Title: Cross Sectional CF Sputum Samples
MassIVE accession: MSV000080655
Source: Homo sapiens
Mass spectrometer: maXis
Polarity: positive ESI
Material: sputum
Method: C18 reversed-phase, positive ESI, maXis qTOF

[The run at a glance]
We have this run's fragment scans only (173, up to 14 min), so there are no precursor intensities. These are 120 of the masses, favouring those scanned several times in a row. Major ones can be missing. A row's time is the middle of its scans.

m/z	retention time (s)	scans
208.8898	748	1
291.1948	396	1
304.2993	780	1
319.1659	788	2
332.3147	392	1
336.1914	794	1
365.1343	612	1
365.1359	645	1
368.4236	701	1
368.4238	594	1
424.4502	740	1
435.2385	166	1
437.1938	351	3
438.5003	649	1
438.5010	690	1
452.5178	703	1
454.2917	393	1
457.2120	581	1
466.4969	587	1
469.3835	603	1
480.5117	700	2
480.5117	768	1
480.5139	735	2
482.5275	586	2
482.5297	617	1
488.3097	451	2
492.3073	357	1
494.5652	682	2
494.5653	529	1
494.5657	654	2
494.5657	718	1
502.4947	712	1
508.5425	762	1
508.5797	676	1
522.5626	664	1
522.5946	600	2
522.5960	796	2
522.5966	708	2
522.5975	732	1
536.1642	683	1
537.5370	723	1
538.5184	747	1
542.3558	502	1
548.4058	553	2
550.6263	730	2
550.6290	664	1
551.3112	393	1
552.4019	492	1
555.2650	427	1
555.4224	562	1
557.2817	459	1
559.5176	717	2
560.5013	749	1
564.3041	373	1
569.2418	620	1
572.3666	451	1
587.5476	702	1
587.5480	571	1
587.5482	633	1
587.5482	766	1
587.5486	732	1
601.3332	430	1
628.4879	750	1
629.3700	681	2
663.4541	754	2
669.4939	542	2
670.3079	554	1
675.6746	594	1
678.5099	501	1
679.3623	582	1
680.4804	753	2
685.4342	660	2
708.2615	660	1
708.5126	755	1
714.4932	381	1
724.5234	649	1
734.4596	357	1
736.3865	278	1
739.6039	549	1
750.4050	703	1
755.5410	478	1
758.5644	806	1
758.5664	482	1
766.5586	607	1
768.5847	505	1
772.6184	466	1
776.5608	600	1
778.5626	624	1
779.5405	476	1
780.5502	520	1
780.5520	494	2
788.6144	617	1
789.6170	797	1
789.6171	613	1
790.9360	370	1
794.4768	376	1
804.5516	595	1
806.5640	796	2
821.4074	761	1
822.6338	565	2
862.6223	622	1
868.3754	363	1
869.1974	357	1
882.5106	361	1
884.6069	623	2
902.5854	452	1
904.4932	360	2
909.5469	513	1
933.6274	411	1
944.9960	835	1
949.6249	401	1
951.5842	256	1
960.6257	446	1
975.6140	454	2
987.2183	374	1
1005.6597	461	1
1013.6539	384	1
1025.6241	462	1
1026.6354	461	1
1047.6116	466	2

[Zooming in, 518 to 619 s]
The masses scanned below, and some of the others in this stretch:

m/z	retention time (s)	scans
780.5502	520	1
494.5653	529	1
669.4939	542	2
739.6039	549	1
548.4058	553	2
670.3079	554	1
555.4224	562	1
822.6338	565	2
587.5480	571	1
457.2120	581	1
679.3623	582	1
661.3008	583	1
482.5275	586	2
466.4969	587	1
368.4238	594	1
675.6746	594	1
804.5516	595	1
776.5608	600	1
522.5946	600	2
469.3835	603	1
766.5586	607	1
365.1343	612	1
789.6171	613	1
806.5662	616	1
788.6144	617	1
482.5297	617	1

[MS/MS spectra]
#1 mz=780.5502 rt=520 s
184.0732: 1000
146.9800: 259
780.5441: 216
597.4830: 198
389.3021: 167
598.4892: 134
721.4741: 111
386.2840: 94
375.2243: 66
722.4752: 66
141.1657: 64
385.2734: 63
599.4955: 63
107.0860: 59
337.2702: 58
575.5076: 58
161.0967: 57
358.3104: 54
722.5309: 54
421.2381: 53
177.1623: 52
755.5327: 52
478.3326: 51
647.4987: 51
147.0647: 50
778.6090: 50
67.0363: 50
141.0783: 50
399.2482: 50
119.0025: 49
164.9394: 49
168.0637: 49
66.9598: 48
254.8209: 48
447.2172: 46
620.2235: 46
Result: Probably PC 36:5, C44H78NO8P, as [M+H]+. Estimated probability 0.78.
Peaks: 722.4752 C40H69NO8P+ (loss of C4H10) | 447.2172 C21H36O8P+ | 421.2381 C27H33O4+ | 399.2482 C18H40O7P+ | 389.3021 C25H41O3+ | 358.3104 C24H40NO+ | 161.0967 C11H13O+ | 147.0647 C6H11O4+ | 107.0860 C8H11+

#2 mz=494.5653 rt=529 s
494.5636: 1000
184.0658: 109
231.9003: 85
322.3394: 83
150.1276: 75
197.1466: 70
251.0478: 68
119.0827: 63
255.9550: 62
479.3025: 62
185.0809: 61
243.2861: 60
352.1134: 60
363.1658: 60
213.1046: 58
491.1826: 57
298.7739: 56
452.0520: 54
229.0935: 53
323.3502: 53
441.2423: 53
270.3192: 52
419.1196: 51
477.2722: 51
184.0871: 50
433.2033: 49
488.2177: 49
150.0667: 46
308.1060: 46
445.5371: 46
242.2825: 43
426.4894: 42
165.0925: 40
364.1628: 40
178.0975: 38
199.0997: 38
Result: Best ion formula, uncertain: C34H72N+.

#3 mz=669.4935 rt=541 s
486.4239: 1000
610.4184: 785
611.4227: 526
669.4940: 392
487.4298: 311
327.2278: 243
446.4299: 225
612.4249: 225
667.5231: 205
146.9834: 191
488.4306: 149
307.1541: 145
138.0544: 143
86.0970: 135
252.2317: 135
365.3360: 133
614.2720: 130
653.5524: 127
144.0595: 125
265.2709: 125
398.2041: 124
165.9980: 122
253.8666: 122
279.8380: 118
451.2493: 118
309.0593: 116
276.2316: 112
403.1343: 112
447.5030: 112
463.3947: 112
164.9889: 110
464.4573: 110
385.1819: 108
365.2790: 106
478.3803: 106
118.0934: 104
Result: Likely formula C35H71N2O6P ([M+Na]+, ion C35H71N2NaO6P+).

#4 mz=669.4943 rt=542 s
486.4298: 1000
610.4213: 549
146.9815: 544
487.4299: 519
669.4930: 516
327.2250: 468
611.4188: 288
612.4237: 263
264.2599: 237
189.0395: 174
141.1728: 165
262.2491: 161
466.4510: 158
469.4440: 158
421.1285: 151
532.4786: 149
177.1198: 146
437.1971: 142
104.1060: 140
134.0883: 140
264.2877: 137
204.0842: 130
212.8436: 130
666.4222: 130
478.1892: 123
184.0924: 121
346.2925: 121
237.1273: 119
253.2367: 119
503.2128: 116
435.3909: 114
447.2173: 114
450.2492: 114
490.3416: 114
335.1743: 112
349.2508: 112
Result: Best ion formula, uncertain: C35H71N2NaO6P+. Estimated probability 0.68.
Peaks: 669.4930 C35H71N2NaO6P+ (precursor) | 611.4188 C31H61N2NaO6P+ (loss of C4H10) | 610.4213 C32H62NNaO6P+ (loss of C3H9N) | 435.3909 C25H52N2NaO2+ | 262.2491 C16H33NNa+ | 237.1273 C17H17O+ | 146.9815 C2H5NaO4P+ | 104.1060 C5H14NO+

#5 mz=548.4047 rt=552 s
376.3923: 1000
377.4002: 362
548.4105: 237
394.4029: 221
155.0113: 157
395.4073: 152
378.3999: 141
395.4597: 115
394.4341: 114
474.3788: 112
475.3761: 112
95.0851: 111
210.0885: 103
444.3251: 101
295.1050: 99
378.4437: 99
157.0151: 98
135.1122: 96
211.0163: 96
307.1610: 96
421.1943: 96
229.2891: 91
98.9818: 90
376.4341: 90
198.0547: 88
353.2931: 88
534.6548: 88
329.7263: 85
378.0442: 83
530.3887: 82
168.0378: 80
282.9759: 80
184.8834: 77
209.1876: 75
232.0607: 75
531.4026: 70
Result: A weak lead: LPE O-24:2, C29H58NO6P, [M+H]+. This scan alone may not settle the call. Estimated probability 0.69.
Peaks: 548.4105 C29H59NO6P+ (precursor) | 444.3251 C24H47NO4P+ (loss of C5H12O2) | 395.4597 C28H59+ (loss of CNO6P) | 394.4029 C26H52NO+ (loss of C3H7O5P) | 376.3923 C26H50N+ (loss of C3H9O6P) | 210.0885 C7H17NO4P+ | 155.0113 C3H8O5P+ | 95.0851 C7H11+

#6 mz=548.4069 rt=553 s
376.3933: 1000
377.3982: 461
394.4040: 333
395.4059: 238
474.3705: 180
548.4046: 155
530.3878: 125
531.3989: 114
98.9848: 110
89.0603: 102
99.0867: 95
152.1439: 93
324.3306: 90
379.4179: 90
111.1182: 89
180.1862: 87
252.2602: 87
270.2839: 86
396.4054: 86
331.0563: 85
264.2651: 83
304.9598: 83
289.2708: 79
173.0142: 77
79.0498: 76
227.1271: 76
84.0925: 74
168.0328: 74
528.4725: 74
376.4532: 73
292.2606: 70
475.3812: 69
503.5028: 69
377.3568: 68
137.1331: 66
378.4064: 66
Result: Probably LPE O-24:2, C29H58NO6P, as [M+H]+. This scan alone may not settle the call. Estimated probability 0.76.
Peaks: 548.4046 C29H59NO6P+ (precursor) | 474.3705 C26H53NO4P+ (loss of C3H6O2) | 394.4040 C26H52NO+ (loss of C3H7O5P) | 376.3933 C26H50N+ (loss of C3H9O6P) | 152.1439 C10H18N+ | 137.1331 C10H17+ | 98.9848 H4O4P+

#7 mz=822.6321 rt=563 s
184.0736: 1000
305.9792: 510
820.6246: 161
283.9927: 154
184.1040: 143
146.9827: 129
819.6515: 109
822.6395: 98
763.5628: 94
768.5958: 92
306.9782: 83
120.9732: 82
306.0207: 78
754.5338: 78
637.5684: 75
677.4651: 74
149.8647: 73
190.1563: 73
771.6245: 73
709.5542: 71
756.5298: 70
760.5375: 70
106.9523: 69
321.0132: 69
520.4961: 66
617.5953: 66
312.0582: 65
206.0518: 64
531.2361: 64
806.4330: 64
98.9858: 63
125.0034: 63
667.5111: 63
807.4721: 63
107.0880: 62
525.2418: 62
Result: Ion formula C48H89NO7P+; adduct and structure open. This scan alone may not settle the call.

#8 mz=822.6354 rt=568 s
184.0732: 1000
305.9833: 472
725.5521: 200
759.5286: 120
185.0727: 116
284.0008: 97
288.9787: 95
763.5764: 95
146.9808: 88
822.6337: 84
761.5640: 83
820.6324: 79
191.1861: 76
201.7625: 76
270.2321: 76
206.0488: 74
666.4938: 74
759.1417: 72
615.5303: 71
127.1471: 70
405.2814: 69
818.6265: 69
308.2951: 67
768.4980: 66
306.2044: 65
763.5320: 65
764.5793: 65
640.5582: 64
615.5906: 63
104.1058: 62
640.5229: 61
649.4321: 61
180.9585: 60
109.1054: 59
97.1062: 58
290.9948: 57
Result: Best ion formula, uncertain: C48H89NO7P+. Estimated probability 0.65.
Peaks: 822.6337 C48H89NO7P+ (precursor) | 405.2814 C28H37O2+ | 308.2951 C20H38NO+ | 306.2044 C18H28NO3+ | 127.1471 C9H19+ | 104.1058 C5H14NO+

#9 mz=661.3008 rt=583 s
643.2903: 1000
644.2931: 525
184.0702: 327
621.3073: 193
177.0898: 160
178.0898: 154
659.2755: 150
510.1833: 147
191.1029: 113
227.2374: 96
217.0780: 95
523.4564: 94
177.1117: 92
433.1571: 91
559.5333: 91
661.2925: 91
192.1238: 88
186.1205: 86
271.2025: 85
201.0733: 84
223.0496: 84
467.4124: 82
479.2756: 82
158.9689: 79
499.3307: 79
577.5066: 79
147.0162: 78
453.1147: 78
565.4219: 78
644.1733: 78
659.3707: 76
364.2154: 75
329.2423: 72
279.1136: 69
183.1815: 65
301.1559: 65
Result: Best formula C32H37FN10O5 as [M+H]+; not identified further.
Peaks: 661.2925 C32H38FN10O5+ (precursor) | 644.2931 C32H37FN10O4+• | 643.2903 C32H36FN10O4+ (loss of H2O) | 178.0898 C10H11FN2+•

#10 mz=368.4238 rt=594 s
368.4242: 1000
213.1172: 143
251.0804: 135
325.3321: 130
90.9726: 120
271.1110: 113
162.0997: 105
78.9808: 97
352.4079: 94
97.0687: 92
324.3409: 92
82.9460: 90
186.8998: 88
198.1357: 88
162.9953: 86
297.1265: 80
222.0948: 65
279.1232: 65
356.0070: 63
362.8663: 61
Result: Best ion formula, uncertain: C25H54N+. This scan alone may not settle the call.

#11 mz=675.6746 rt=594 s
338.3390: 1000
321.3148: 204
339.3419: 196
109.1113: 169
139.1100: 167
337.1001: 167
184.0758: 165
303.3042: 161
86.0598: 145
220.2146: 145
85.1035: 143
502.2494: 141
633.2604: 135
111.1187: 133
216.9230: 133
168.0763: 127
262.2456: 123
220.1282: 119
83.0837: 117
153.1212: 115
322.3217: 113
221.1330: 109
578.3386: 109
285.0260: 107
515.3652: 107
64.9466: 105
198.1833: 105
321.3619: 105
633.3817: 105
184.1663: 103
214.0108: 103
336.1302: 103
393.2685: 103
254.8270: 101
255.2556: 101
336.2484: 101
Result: Best ion formula, uncertain: C44H87N2O2+. Some main peaks are unassigned, so the spectrum may be mixed.

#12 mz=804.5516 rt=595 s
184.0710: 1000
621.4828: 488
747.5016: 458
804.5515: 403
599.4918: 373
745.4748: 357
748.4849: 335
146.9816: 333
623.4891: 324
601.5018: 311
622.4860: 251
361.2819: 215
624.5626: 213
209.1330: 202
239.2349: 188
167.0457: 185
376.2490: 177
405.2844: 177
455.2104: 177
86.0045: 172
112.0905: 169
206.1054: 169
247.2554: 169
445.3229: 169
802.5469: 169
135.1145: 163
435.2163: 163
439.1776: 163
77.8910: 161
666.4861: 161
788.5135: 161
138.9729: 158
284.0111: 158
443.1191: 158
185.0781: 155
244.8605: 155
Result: Best ion formula, uncertain: C46H79NO8P+.

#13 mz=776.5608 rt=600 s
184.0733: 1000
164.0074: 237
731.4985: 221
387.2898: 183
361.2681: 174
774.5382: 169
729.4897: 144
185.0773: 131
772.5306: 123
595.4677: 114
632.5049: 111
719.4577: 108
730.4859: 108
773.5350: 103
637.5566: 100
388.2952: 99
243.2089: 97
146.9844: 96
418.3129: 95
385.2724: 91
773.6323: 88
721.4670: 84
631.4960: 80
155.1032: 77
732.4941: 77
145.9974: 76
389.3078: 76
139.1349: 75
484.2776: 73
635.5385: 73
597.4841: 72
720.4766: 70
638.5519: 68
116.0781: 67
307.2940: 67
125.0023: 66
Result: Best ion formula, uncertain: C45H79NO7P+. Estimated probability 0.75. Class: Glycerophospholipids.
Peaks: 732.4941 C42H71NO7P+ (loss of C3H8) | 731.4985 C43H72O7P+ (loss of C2H7N) | 637.5566 C43H73O3+ (loss of C2H6NO4P) | 635.5385 C43H71O3+ (loss of C2H8NO4P) | 418.3129 C29H40NO+ | 388.2952 C21H43NO3P+ | 387.2898 C25H39O3+ | 243.2089 C18H27+ | 146.9844 C4H4O4P+

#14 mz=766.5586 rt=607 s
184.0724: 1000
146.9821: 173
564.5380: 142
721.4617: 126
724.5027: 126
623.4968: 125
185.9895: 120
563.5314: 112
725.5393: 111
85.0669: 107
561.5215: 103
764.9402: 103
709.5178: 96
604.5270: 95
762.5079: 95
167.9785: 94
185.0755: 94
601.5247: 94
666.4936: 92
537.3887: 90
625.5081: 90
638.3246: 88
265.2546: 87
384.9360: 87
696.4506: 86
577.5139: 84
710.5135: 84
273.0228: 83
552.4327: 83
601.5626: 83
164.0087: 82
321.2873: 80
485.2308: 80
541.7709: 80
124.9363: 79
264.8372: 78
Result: Best ion formula, uncertain: C40H81NO10P+. Estimated probability 0.60.
Peaks: 564.5380 C36H70NO3+ | 561.5215 C37H69O3+ | 537.3887 C28H58O7P+

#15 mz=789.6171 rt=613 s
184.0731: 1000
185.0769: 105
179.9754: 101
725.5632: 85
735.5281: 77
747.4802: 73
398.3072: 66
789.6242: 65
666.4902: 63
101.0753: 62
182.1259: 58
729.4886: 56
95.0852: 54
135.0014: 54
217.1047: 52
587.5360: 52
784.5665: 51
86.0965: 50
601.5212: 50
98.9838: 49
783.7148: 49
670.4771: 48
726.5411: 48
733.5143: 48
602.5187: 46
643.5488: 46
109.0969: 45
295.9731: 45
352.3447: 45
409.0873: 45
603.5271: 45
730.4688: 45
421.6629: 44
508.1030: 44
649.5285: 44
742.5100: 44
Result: A weak lead: PC 36:1, C44H86NO8P, [M+H]+. What was isolated is the M+1 isotope of that ion. Estimated probability 0.65.

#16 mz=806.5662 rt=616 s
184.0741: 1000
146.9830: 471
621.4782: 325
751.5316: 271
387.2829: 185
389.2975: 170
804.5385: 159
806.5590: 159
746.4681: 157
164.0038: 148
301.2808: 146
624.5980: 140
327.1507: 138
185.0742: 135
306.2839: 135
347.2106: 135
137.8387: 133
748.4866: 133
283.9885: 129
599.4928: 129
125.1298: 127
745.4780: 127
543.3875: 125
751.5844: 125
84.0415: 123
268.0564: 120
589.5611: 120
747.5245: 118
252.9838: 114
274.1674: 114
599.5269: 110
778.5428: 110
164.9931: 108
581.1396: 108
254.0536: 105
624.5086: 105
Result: Best ion formula, uncertain: C46H81NO8P+. Estimated probability 0.64. Class: Glycerophospholipids.
Peaks: 778.5428 C44H77NO8P+ (loss of C2H4) | 751.5316 C43H76O8P+ (loss of C3H5N) | 748.4866 C42H71NO8P+ (loss of C4H10) | 747.5245 C43H74NO7P+• | 621.4782 C40H63NO4+• | 589.5611 C42H71N+• | 347.2106 C20H29NO4+• | 268.0564 C8H15NO7P+ | 146.9830 C4H4O4P+

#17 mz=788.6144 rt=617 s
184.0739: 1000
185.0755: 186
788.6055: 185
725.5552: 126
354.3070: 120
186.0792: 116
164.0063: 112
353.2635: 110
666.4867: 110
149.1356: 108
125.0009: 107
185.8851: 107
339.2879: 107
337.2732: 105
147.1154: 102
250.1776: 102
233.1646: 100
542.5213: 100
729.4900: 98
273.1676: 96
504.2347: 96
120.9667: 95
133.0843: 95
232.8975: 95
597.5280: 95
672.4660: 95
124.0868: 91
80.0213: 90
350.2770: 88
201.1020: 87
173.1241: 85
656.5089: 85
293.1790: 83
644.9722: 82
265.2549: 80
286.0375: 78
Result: Likely formula C44H86NO8P ([M+H]+, ion C44H87NO8P+). Estimated probability 0.75.
Peaks: 339.2879 C21H39O3+ | 337.2732 C21H37O3+ | 273.1676 C14H25O5+ | 125.0009 C2H6O4P+

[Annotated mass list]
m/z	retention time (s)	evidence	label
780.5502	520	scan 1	likely PC 36:5, C44H78NO8P [M+H]+
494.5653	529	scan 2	tentatively C34H72N+
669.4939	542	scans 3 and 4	probably C35H71N2O6P [M+Na]+
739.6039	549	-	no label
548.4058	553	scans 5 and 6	likely LPE O-24:2, C29H58NO6P [M+H]+
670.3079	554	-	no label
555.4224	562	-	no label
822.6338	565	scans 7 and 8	probably C48H89NO7P+
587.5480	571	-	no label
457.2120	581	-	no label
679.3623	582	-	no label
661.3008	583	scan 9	probably C32H37FN10O5 [M+H]+
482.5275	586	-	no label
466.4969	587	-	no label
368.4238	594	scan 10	tentatively C25H54N+
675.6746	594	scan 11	tentatively C44H87N2O2+ (the spectrum may be mixed)
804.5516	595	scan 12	tentatively C46H79NO8P+
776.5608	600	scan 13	tentatively C45H79NO7P+
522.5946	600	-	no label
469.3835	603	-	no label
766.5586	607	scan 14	tentatively C40H81NO10P+
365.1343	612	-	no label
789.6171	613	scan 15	perhaps an isotope peak of C44H87NO8P+
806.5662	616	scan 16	tentatively C46H81NO8P+
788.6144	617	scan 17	probably C44H86NO8P [M+H]+
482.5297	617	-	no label